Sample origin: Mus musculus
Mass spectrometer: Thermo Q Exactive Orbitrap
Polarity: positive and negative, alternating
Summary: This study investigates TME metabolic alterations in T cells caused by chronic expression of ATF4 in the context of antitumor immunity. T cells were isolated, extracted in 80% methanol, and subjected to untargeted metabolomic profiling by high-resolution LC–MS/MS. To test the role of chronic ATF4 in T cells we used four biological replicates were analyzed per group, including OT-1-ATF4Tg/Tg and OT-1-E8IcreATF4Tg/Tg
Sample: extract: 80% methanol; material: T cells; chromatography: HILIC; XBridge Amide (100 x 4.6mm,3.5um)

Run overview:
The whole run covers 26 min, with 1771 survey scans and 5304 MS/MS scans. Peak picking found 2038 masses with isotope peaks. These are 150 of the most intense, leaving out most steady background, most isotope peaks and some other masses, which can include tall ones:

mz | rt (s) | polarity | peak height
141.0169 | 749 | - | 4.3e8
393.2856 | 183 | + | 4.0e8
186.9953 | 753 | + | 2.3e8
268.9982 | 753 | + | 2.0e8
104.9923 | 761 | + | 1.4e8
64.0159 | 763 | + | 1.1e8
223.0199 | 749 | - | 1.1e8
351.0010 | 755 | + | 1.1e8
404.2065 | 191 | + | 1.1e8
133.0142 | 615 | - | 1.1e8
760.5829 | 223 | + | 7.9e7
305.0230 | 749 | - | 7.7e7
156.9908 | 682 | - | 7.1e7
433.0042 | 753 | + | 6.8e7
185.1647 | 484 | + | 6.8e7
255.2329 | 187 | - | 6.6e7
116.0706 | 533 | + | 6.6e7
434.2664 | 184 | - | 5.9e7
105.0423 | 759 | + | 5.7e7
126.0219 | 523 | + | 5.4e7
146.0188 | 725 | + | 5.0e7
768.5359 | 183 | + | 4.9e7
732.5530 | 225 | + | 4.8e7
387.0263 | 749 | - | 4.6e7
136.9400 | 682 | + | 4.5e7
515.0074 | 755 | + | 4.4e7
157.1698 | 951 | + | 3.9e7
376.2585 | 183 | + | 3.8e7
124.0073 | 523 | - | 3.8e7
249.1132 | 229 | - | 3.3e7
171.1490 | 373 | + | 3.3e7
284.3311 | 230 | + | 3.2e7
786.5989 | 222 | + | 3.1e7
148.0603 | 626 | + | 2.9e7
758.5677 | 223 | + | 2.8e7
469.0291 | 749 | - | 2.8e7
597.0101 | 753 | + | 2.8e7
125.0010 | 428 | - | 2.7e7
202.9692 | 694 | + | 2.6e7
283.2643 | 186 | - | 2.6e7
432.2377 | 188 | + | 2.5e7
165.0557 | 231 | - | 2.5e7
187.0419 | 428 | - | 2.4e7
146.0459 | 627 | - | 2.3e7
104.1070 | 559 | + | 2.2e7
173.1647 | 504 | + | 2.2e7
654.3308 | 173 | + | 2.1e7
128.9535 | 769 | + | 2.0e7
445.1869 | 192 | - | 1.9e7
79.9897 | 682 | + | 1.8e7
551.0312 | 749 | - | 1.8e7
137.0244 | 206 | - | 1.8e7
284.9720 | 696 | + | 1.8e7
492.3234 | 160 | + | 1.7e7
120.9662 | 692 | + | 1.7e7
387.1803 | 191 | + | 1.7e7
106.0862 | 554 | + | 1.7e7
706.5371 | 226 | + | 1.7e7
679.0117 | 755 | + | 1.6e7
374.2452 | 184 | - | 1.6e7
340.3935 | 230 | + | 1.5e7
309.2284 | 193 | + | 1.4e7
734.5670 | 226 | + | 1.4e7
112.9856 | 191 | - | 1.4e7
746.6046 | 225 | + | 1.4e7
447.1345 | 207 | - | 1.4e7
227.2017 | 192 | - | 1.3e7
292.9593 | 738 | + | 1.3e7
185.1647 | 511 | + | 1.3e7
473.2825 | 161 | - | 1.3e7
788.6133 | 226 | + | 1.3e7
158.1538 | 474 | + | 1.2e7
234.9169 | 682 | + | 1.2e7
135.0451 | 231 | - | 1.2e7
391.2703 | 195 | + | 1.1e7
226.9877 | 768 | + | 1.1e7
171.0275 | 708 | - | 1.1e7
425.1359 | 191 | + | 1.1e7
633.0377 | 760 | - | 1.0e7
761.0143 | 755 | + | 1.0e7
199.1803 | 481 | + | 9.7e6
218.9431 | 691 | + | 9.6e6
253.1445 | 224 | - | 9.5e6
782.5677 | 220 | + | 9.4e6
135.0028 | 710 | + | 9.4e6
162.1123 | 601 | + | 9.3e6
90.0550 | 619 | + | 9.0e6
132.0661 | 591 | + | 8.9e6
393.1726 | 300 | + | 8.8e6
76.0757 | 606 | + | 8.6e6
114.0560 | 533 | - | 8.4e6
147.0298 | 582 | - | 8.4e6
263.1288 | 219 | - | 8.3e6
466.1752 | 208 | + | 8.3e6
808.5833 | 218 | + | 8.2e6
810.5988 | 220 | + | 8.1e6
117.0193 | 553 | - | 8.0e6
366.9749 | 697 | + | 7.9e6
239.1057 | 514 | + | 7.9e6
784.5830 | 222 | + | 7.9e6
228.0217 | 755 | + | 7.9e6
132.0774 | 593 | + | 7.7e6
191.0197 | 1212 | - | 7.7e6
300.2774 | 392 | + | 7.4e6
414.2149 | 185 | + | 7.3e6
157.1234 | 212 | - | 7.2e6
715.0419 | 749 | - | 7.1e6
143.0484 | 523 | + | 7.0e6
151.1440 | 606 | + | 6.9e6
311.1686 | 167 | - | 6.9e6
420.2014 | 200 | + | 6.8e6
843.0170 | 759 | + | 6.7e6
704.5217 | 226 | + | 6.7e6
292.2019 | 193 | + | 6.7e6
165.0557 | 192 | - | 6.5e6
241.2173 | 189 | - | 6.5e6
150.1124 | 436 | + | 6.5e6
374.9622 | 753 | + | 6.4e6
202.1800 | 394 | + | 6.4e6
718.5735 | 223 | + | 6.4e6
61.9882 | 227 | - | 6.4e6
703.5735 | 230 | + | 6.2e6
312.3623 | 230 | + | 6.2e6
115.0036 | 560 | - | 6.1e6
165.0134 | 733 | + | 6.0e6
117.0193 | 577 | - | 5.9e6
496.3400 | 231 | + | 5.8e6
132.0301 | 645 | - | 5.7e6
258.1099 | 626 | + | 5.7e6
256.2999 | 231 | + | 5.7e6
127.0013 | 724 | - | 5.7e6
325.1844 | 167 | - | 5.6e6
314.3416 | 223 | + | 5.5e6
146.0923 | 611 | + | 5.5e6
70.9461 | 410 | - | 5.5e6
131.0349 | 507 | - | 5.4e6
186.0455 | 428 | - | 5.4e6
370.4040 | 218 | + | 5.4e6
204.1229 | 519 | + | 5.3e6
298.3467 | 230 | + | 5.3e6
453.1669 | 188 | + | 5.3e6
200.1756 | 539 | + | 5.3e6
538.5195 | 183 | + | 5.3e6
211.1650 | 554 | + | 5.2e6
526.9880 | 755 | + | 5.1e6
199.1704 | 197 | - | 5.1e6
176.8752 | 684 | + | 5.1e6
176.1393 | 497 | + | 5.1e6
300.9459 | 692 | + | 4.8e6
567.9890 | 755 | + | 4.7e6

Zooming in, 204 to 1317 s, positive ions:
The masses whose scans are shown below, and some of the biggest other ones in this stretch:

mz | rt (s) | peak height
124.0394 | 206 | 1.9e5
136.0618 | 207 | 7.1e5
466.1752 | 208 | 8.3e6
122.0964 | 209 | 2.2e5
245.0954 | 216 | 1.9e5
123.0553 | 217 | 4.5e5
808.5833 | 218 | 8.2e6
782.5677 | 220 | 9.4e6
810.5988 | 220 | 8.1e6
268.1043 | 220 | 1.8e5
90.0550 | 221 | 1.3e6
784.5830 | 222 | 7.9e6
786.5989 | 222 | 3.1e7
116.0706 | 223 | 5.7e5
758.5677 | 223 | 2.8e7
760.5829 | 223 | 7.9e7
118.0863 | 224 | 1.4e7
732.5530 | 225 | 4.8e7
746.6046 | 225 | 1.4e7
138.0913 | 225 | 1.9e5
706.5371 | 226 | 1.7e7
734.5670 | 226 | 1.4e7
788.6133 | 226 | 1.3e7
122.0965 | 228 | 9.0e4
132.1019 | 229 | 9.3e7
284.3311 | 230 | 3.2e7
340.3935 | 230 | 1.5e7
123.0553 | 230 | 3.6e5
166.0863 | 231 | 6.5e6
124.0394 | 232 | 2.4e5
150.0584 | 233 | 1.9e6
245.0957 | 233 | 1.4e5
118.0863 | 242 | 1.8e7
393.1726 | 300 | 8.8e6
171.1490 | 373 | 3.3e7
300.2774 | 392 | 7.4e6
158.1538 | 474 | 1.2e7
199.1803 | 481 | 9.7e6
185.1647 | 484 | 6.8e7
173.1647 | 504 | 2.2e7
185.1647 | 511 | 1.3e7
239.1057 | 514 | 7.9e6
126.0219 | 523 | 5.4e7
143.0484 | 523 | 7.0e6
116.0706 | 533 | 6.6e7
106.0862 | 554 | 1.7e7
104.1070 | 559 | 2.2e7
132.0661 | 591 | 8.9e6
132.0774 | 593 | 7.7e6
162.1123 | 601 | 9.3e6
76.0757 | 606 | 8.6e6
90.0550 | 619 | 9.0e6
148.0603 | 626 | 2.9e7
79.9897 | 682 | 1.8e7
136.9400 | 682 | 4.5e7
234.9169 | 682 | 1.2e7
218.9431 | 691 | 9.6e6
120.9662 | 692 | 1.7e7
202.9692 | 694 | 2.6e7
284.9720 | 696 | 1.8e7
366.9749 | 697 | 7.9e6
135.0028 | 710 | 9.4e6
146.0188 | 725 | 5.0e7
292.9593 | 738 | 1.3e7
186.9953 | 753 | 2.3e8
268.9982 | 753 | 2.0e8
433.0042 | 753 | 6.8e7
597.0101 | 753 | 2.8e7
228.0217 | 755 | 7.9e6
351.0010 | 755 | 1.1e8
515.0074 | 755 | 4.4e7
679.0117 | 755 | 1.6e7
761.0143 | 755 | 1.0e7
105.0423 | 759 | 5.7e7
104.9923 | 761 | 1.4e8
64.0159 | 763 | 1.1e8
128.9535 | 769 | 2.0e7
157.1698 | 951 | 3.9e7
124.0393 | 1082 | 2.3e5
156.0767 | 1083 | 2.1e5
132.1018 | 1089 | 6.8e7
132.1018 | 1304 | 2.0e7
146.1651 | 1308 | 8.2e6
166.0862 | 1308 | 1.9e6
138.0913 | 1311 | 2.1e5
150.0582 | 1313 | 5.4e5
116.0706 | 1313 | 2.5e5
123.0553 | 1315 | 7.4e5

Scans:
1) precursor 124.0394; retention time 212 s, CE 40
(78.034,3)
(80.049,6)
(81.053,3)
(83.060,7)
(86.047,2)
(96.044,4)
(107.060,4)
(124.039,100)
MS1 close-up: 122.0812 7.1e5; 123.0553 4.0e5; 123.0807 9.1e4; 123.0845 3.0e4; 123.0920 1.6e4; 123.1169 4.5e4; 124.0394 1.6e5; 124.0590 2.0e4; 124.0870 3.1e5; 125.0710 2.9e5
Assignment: The ion is C6H6NO2+. The spectrum may be mixed.

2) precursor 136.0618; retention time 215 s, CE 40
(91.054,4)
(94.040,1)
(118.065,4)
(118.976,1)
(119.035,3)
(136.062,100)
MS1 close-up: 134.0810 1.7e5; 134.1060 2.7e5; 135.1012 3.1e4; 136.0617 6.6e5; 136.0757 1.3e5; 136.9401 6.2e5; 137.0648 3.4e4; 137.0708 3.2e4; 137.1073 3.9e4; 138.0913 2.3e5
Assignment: The ion is C5H6N5+.

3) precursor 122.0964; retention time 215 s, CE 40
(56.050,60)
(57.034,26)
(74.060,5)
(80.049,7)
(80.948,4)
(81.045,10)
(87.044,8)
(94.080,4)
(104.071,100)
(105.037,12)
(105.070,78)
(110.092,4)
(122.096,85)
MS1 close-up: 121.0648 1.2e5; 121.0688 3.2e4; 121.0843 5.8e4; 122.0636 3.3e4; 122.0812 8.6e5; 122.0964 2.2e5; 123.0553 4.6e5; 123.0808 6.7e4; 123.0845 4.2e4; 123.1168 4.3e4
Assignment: The ion is C8H12N+. The spectrum may be mixed.

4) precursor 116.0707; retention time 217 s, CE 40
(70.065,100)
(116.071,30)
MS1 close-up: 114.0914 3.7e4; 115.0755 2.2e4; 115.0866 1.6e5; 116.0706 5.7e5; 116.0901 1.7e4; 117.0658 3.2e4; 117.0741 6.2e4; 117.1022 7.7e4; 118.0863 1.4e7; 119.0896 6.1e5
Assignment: Likely Proline, O=C(O)C1CCCN1 or a close isomer (C5H9NO2, [M+H]+). Likely class: Carboxylic acids and derivatives.
Peaks: 116.071 C5H10NO2+ (precursor); 70.065 C4H8N+ (CH2O2 lost)
Possible structures for C5H9NO2 [M+H]+ (probability): Proline, O=C(O)C1CCCN1: 49%; none of these: 51%

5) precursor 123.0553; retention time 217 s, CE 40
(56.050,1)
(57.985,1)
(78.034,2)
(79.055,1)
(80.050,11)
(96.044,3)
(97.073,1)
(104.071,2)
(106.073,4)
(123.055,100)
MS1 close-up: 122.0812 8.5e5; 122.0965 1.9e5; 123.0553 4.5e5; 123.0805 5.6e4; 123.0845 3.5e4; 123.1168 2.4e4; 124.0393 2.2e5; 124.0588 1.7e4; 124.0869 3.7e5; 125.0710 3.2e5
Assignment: [M+H]+ of C6H6N2O; best candidate, uncertain: Nicotinamide, NC(=O)c1cccnc1. Likely class: Pyridines and derivatives.
Peaks: 123.055 C6H7N2O+ (precursor); 96.044 C5H6NO+ (HCN lost); 80.050 C5H6N+ (HNCO lost); 78.034 C5H4N+ (CH3NO lost); 56.050 C3H6N+ (C3HNO lost)
Possible structures for C6H6N2O [M+H]+ (probability): Nicotinamide, NC(=O)c1cccnc1: 53%; none of these: 47%

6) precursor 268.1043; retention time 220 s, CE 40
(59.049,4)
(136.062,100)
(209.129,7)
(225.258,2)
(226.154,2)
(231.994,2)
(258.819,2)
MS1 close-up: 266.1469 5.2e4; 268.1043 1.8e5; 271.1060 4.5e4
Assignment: The ion is C10H14N5O4+. A better scan would help confirm this.
Peaks: 136.062 C5H6N5+ (C5H8O4 lost)
Possible structures for C10H13N5O4 [M+H]+ (probability): 2-(hydroxymethyl)-5-(2-imino-1H-purin-9-yl)oxolane-3,4-diol, N=c1nc2c(c[nH]1)ncn2C1OC(CO)C(O)C1O: 13%; 2-(6-aminopurin-9-yl)oxane-3,4,5-triol, Nc1ncnc2c1ncn2C1OCC(O)C(O)C1O: 5%; Adenosine, Nc1ncnc2c1ncn2C1OC(CO)C(O)C1O: 4%; none of these: 78%

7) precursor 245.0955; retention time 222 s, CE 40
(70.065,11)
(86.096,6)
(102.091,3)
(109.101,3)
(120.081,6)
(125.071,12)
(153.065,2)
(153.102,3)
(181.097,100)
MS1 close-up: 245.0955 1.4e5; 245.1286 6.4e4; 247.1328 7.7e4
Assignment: Likely formula C10H16N2O3S ([M+H]+, ion C10H17N2O3S+). Likely class: Carboxylic acids and derivatives.
Peaks: 181.097 C9H13N2O2+ (CH4OS lost); 125.071 C6H9N2O+ (C4H8O2S lost); 120.081 C8H10N+ (C2H7NO3S lost); 86.096 C5H12N+ (C5H5NO3S lost); 70.065 C4H8N+ (C6H9NO3S lost)
Possible structures for C10H16N2O3S [M+H]+ (probability): Cyclo(L-Pro-OMet), C[S+]([O-])CCC1NC(=O)C2CCCN2C1=O: 49%; none of these: 51%

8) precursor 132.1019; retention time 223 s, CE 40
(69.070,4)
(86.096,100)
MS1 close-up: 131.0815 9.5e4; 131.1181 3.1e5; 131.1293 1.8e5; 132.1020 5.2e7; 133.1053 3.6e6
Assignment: Likely formula C6H13NO2 ([M+H]+, ion C6H14NO2+). Likely class: Carboxylic acids and derivatives.
Peaks: 86.096 C5H12N+ (CH2O2 lost)
Possible structures for C6H13NO2 [M+H]+ (probability): Leucine, CC(C)CC(N)C(=O)O: 28%; Isoleucine, CCC(C)C(N)C(=O)O: 8%; none of these: 64%

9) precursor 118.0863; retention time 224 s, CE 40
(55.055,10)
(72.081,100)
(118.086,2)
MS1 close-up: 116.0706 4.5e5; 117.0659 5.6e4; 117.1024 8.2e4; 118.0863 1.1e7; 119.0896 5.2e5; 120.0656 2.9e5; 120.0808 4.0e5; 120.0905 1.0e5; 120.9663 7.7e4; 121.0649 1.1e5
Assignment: The ion is C5H12NO2+. Likely class: Carboxylic acids and derivatives.
Peaks: 118.086 C5H12NO2+ (precursor); 72.081 C4H10N+ (CH2O2 lost); 55.055 C4H7+ (CH5NO2 lost)

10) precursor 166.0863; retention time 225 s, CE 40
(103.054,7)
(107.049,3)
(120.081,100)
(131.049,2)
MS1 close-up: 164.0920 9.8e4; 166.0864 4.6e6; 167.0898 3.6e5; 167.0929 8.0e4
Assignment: Phenylalanine, NC(Cc1ccccc1)C(=O)O; C9H11NO2, [M+H]+. No standard was run. Likely class: Carboxylic acids and derivatives.
Peaks: 120.081 C8H10N+ phenylalanine immonium; 103.054 C8H7+ (CH5NO2 lost)
Possible structures for C9H11NO2 [M+H]+ (probability): Phenylalanine, NC(Cc1ccccc1)C(=O)O: 95%; none of these: 5%

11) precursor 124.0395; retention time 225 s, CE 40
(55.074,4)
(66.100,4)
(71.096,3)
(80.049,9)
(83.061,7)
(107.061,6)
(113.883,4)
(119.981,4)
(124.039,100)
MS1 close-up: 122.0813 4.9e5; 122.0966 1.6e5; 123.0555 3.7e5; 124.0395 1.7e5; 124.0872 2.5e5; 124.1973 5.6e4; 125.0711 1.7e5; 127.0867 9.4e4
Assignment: The ion is C6H6NO2+. A better scan would help confirm this. The spectrum may be mixed.

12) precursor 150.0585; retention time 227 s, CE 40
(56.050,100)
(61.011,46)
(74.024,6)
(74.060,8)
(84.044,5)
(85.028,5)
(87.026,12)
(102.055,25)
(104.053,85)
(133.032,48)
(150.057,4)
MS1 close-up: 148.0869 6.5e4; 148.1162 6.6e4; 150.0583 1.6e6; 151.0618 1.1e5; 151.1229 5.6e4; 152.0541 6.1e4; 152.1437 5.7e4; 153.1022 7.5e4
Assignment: Neutral formula C5H11NO2S ([M+H]+); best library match Methionine, SMILES OC(=O)C(N)CCSC. Belongs to Organic acids and derivatives > Carboxylic acids and derivatives.
Peaks: 150.057 C5H12NO2S+ (precursor); 133.032 C5H9O2S+ (NH3 lost); 104.053 C4H10NS+ (CH2O2 lost); 102.055 C4H8NO2+ (CH4S lost); 87.026 C4H7S+ (CH5NO2 lost); 85.028 C4H5O2+; 84.044 C4H6NO+; 74.060 C3H8NO+ (C2H4OS lost); 74.024 C2H4NO2+ (C3H8S lost); 61.011 C2H5S+ (C3H7NO2 lost); 56.050 C3H6N+ (C2H6O2S lost)

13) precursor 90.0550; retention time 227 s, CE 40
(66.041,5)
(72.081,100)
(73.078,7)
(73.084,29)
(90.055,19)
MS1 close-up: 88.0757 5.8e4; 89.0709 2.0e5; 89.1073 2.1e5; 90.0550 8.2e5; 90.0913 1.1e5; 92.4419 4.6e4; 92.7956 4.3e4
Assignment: Tentative composition C3H8NO2+. A better scan would help confirm this. Some main peaks are unassigned, so the spectrum may be mixed.

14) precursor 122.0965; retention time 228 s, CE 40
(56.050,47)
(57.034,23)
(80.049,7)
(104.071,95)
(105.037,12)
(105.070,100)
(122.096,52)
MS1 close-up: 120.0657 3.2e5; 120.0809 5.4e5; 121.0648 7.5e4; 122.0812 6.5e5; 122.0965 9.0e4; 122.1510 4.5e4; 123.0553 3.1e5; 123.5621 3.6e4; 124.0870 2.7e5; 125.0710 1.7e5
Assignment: The ion is C8H12N+.
Peaks: 122.096 C8H12N+ (precursor); 105.070 C8H9+ (NH3 lost); 80.049 C5H6N+ (C3H6 lost); 56.050 C3H6N+ (C5H6 lost)
Possible structures for C8H11N [M+H]+ (probability): Phenethylamine, NCCc1ccccc1: 26%; none of these: 74%

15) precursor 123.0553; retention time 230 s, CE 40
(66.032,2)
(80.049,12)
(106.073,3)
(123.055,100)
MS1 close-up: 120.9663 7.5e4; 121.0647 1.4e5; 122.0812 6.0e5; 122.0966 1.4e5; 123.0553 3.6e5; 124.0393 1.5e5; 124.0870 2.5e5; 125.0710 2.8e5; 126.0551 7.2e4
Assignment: Likely formula C6H6N2O ([M+H]+, ion C6H7N2O+).
Peaks: 123.055 C6H7N2O+ (precursor); 80.049 C5H6N+ (HNCO lost)
Possible structures for C6H6N2O [M+H]+ (probability): Nicotinamide, NC(=O)c1cccnc1: 41%; Isonicotinamide, NC(=O)c1ccncc1: 11%; 4H-pyrrolo[1,2-e][1,2,5]oxadiazine, C1=NOc2cccn2C1: 4%; none of these: 44%

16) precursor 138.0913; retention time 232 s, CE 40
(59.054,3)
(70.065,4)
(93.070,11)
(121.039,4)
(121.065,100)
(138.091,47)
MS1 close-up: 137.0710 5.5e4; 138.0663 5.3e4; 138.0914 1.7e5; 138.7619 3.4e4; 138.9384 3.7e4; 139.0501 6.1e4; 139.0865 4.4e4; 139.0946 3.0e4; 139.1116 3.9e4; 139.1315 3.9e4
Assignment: The ion is C8H12NO+.
Peaks: 138.091 C8H12NO+ (precursor); 121.065 C8H9O+ (NH3 lost); 93.070 C7H9+ (CH3NO lost)

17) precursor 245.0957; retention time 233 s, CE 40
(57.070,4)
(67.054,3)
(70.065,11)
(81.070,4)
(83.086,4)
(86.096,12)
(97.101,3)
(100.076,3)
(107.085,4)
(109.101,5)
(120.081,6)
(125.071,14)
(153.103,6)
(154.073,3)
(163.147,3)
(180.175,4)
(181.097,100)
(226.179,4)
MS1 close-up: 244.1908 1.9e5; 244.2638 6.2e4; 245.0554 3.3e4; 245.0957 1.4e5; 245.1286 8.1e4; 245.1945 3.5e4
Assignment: Likely formula C10H16N2O3S ([M+H]+, ion C10H17N2O3S+). Likely class: Carboxylic acids and derivatives.
Peaks: 181.097 C9H13N2O2+ (CH4OS lost); 153.103 C8H13N2O+ (C2H4O2S lost); 125.071 C6H9N2O+ (C4H8O2S lost); 120.081 C8H10N+ (C2H7NO3S lost); 109.101 C8H13+ (C2H4N2O3S lost); 107.085 C8H11+ (C2H6N2O3S lost); 86.096 C5H12N+ (C5H5NO3S lost); 81.070 C6H9+ (C4H8N2O3S lost); 70.065 C4H8N+ (C6H9NO3S lost); 57.070 C4H9+ (C6H8N2O3S lost)
Possible structures for C10H16N2O3S [M+H]+ (probability): Cyclo(L-Pro-OMet), C[S+]([O-])CCC1NC(=O)C2CCCN2C1=O: 16%; none of these: 84%

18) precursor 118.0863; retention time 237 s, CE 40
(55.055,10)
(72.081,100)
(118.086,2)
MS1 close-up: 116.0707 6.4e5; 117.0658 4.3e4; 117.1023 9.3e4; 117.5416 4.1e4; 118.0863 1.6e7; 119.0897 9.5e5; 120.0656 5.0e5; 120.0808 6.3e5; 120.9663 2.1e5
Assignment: The ion is C5H12NO2+. Likely class: Carboxylic acids and derivatives.
Peaks: 118.086 C5H12NO2+ (precursor); 72.081 C4H10N+ (CH2O2 lost); 55.055 C4H7+ (CH5NO2 lost)

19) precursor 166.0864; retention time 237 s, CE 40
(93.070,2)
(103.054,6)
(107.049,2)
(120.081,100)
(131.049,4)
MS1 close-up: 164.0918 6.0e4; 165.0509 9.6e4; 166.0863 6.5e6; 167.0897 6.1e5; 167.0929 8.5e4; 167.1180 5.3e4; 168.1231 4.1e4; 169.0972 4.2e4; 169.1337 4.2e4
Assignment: [M+H]+, C9H11NO2, NC(Cc1ccccc1)C(=O)O, Phenylalanine [level 2]. (Organic acids and derivatives / Carboxylic acids and derivatives).
Peaks: 131.049 C9H7O+ (H2O + NH3 lost); 120.081 C8H10N+ (CH2O2 lost); 107.049 C7H7O+ (C2H5NO lost); 103.054 C8H7+ (CH5NO2 lost); 93.070 C7H9+ (C2H3NO2 lost)

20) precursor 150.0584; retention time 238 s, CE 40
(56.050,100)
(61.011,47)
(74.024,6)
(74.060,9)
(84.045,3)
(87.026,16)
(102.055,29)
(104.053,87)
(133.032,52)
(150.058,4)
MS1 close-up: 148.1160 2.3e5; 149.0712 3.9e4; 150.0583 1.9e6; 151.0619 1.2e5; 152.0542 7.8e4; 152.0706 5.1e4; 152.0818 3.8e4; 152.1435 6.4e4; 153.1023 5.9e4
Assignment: Methionine, C5H11NO2S, [M+H]+, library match (level 2). SMILES CSCCC(N)C(=O)O. (Organic acids and derivatives / Carboxylic acids and derivatives).
Peaks: 150.058 C5H12NO2S+ (precursor); 133.032 C5H9O2S+ (NH3 lost); 104.053 C4H10NS+ (CH2O2 lost); 102.055 C4H8NO2+ (CH4S lost); 87.026 C4H7S+ (CH5NO2 lost); 84.045 C4H6NO+; 74.060 C3H8NO+ (C2H4OS lost); 74.024 C2H4NO2+ (C3H8S lost); 61.011 C2H5S+ (C3H7NO2 lost); 56.050 C3H6N+ (C2H6O2S lost)

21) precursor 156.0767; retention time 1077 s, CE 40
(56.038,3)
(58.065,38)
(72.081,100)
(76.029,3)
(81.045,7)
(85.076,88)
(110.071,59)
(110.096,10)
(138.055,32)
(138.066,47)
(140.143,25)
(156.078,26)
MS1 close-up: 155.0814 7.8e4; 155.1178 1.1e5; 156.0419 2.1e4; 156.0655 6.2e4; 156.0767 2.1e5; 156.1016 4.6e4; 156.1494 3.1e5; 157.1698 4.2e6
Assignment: [M+H]+ of C6H9N3O2, probably histidine, NC(Cc1c[nH]cn1)C(=O)O. Likely class: Carboxylic acids and derivatives. The spectrum may be mixed.
Peaks: 156.078 C6H10N3O2+ (precursor); 138.066 C6H8N3O+ (H2O lost); 110.071 C5H8N3+ histidine immonium; 85.076 C4H9N2+ (C2HNO2 lost); 81.045 C4H5N2+ (*Cc1c[nH]cn1); 72.081 C4H10N+ (C2N2O2 lost); 58.065 C3H8N+ (C3H2N2O2 lost)
Possible structures for C6H9N3O2 [M+H]+ (probability): histidine, NC(Cc1c[nH]cn1)C(=O)O: 80%; none of these: 20%

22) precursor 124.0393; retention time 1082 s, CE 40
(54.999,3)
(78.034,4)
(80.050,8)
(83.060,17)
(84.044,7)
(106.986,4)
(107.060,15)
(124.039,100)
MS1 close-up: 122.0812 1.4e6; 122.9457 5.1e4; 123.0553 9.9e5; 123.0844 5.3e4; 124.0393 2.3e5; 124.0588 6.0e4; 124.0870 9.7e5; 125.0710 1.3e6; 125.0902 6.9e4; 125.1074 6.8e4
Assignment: Tentative composition C6H6NO2+. The spectrum may be mixed.

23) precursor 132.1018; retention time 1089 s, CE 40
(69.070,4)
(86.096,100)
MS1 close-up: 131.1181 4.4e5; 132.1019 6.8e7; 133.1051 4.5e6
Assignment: [M+H]+ of C6H13NO2; a weak lead is Isoleucine, CCC(C)C(N)C(=O)O or something close to it. Likely class: Carboxylic acids and derivatives.
Peaks: 86.096 C5H12N+ (CH2O2 lost); 69.070 C5H9+ (CH5NO2 lost)
Possible structures for C6H13NO2 [M+H]+ (probability): Isoleucine, CCC(C)C(N)C(=O)O: 26%; Leucine, CC(C)CC(N)C(=O)O: 9%; Norleucine, CCCCC(N)C(=O)O: 3%; none of these: 62%

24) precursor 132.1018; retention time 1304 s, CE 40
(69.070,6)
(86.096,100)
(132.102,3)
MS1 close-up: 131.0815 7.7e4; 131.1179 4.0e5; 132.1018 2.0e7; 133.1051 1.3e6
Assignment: The ion is C6H14NO2+. Likely class: Carboxylic acids and derivatives.
Peaks: 132.102 C6H14NO2+ (precursor); 86.096 C5H12N+ (CH2O2 lost); 69.070 C5H9+ (CH5NO2 lost)
Possible structures for C6H13NO2 [M+H]+ (probability): Leucine, CC(C)CC(N)C(=O)O: 14%; Isoleucine, CCC(C)C(N)C(=O)O: 10%; Norleucine, CCCCC(N)C(=O)O: 3%; none of these: 73%

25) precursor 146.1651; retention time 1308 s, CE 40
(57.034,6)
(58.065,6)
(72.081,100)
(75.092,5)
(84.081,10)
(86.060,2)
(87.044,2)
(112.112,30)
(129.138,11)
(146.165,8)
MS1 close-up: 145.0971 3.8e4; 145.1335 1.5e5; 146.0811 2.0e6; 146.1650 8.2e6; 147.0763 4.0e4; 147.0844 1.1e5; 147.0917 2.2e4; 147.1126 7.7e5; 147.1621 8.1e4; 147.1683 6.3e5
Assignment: Putatively spermidine (C7H19N3, [M+H]+): NCCCCNCCCN. Compound class: Organic nitrogen compounds > Organonitrogen compounds.
Peaks: 146.165 C7H20N3+ (precursor); 129.138 C7H17N2+ (NH3 lost); 75.092 C3H11N2+ (C4H9N lost); 72.081 C4H10N+ (*CCCCN); 58.065 C3H8N+ (C4H12N2 lost)

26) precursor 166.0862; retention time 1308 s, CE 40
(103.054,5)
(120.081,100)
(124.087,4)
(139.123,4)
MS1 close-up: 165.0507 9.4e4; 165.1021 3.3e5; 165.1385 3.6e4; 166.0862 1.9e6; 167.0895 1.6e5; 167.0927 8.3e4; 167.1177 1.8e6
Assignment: Level 2: Phenylalanine | C9H11NO2 | [M+H]+ | NC(Cc1ccccc1)C(=O)O. Class: Organic acids and derivatives / Carboxylic acids and derivatives.
Peaks: 120.081 C8H10N+ (CH2O2 lost); 103.054 C8H7+ (CH5NO2 lost)

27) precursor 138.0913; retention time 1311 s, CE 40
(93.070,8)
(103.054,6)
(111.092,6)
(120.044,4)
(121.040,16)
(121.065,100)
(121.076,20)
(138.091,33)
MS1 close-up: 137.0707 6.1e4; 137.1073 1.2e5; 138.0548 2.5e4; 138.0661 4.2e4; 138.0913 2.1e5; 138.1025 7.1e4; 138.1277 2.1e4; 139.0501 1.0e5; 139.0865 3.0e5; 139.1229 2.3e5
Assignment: The ion is C8H12NO+.
Peaks: 138.091 C8H12NO+ (precursor); 121.065 C8H9O+ (NH3 lost); 103.054 C8H7+ (H2O + NH3 lost); 93.070 C7H9+ (CH3NO lost)

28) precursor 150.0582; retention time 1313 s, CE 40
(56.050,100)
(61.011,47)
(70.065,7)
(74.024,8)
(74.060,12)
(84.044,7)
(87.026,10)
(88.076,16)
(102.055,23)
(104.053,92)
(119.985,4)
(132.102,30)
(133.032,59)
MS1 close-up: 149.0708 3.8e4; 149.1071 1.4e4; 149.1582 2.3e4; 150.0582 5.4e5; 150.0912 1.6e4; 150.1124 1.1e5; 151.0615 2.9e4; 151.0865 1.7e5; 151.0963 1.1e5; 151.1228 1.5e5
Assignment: Level 2: Methionine | C5H11NO2S | [M+H]+ | CSCCC(N)C(=O)O. Compound class: Organic acids and derivatives > Carboxylic acids and derivatives.
Peaks: 133.032 C5H9O2S+ (NH3 lost); 104.053 C4H10NS+ (CH2O2 lost); 102.055 C4H8NO2+ (CH4S lost); 87.026 C4H7S+ (CH5NO2 lost); 84.044 C4H6NO+; 74.060 C3H8NO+ (C2H4OS lost); 74.024 C2H4NO2+ (C3H8S lost); 61.011 C2H5S+ (C3H7NO2 lost); 56.050 C3H6N+ (C2H6O2S lost)

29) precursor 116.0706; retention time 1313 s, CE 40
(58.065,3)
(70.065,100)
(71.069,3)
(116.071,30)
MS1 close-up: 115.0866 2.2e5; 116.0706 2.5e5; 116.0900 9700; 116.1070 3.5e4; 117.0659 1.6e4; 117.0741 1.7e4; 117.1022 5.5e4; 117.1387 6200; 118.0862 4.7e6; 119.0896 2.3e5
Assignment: Proline, O=C(O)C1CCCN1; C5H9NO2, [M+H]+. No standard was run. Likely class: Carboxylic acids and derivatives.
Peaks: 116.071 C5H10NO2+ (precursor); 70.065 C4H8N+ pyrrolinium (proline/pyrrolidine immonium)
Possible structures for C5H9NO2 [M+H]+ (probability): Proline, O=C(O)C1CCCN1: 92%; none of these: 8%

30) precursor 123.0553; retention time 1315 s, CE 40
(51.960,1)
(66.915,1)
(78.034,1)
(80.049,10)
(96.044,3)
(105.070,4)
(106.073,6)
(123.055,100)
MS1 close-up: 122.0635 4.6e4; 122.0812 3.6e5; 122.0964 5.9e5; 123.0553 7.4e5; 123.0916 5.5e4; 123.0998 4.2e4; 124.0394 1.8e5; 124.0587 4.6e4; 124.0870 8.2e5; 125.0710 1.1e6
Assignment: Nicotinamide, NC(=O)c1cccnc1; C6H6N2O, [M+H]+. No standard was run. Likely class: Pyridines and derivatives.
Peaks: 123.055 C6H7N2O+ (precursor); 96.044 C5H6NO+ (HCN lost); 80.049 C5H6N+ (HNCO lost); 78.034 C5H4N+ (CH3NO lost)
Possible structures for C6H6N2O [M+H]+ (probability): Nicotinamide, NC(=O)c1cccnc1: 92%; none of these: 8%

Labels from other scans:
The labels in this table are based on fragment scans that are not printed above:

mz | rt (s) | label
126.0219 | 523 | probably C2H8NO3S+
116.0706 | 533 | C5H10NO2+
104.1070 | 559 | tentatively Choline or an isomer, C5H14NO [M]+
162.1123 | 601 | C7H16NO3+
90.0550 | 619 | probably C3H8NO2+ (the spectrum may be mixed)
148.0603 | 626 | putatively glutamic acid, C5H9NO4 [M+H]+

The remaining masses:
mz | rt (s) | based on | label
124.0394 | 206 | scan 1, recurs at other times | probably C6H6NO2+ (the spectrum may be mixed) (perhaps background, or a peak's tail)
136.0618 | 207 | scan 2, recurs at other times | probably C5H6N5+ (perhaps background, or a peak's tail)
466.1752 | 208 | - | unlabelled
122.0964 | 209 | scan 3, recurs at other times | probably C8H12N+ (the spectrum may be mixed) (perhaps background, or a peak's tail)
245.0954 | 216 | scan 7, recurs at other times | probably C10H16N2O3S [M+H]+ (perhaps background, or a peak's tail)
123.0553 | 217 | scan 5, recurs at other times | tentatively Nicotinamide, C6H6N2O [M+H]+ (perhaps background, or a peak's tail)
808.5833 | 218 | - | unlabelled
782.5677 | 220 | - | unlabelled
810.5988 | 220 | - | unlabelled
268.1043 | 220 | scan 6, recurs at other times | probably C10H14N5O4+ (perhaps background, or a peak's tail)
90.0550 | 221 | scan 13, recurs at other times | tentatively C3H8NO2+ (the spectrum may be mixed) (perhaps background, or a peak's tail)
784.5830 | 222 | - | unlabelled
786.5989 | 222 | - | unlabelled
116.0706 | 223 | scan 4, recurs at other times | likely Proline or an isomer, C5H9NO2 [M+H]+ (perhaps background, or a peak's tail)
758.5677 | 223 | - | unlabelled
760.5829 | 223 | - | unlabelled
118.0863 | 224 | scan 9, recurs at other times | C5H12NO2+ (perhaps background, or a peak's tail)
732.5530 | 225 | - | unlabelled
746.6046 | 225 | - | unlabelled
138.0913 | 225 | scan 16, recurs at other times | C8H12NO+ (perhaps background, or a peak's tail)
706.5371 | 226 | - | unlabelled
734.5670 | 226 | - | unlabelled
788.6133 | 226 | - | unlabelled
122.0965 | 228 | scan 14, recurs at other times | C8H12N+ (perhaps background, or a peak's tail)
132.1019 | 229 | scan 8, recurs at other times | probably C6H13NO2 [M+H]+ (perhaps background, or a peak's tail)
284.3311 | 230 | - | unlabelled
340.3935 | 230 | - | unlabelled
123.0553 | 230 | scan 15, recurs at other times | probably C6H6N2O [M+H]+ (perhaps background, or a peak's tail)
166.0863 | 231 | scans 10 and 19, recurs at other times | Phenylalanine, C9H11NO2 [M+H]+ (perhaps background, or a peak's tail)
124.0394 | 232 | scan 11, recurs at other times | probably C6H6NO2+ (the spectrum may be mixed) (perhaps background, or a peak's tail)
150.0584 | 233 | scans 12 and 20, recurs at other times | putatively Methionine, C5H11NO2S [M+H]+ (perhaps background, or a peak's tail)
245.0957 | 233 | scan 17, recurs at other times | probably C10H16N2O3S [M+H]+ (perhaps background, or a peak's tail)
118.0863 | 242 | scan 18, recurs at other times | C5H12NO2+ (perhaps background, or a peak's tail)
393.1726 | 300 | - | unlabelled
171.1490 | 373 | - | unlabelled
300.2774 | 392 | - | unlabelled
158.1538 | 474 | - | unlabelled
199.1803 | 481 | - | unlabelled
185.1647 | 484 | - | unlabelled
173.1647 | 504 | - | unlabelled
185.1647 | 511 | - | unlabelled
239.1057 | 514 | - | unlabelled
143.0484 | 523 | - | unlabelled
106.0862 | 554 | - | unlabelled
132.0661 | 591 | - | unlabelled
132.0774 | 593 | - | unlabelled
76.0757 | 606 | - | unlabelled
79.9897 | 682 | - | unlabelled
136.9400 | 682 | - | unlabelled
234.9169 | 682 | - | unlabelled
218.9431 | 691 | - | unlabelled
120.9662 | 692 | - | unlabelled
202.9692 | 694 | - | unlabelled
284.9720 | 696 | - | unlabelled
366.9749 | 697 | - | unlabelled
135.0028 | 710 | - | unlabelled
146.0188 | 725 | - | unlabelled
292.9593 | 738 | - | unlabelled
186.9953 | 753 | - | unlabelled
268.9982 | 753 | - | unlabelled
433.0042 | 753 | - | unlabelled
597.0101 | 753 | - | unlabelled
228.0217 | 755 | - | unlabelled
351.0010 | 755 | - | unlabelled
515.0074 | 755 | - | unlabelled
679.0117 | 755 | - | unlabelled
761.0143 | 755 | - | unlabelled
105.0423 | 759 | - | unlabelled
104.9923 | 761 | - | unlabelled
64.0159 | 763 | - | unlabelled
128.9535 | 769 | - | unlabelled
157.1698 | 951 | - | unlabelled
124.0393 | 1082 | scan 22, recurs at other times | tentatively C6H6NO2+ (the spectrum may be mixed) (perhaps background, or a peak's tail)
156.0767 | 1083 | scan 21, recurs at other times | likely histidine, C6H9N3O2 [M+H]+ (the spectrum may be mixed) (perhaps background, or a peak's tail)
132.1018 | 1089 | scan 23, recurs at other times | tentatively Isoleucine or an isomer, C6H13NO2 [M+H]+ (perhaps background, or a peak's tail)
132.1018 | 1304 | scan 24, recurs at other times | C6H14NO2+ (perhaps background, or a peak's tail)
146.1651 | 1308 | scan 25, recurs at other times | putatively spermidine, C7H19N3 [M+H]+ (perhaps background, or a peak's tail)
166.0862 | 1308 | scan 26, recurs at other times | putatively Phenylalanine, C9H11NO2 [M+H]+ (perhaps background, or a peak's tail)
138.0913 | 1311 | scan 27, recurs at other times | C8H12NO+ (perhaps background, or a peak's tail)
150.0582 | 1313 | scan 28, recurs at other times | putatively Methionine, C5H11NO2S [M+H]+ (perhaps background, or a peak's tail)
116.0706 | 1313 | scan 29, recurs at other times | Proline, C5H9NO2 [M+H]+ (perhaps background, or a peak's tail)
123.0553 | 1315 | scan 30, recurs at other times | Nicotinamide, C6H6N2O [M+H]+ (perhaps background, or a peak's tail)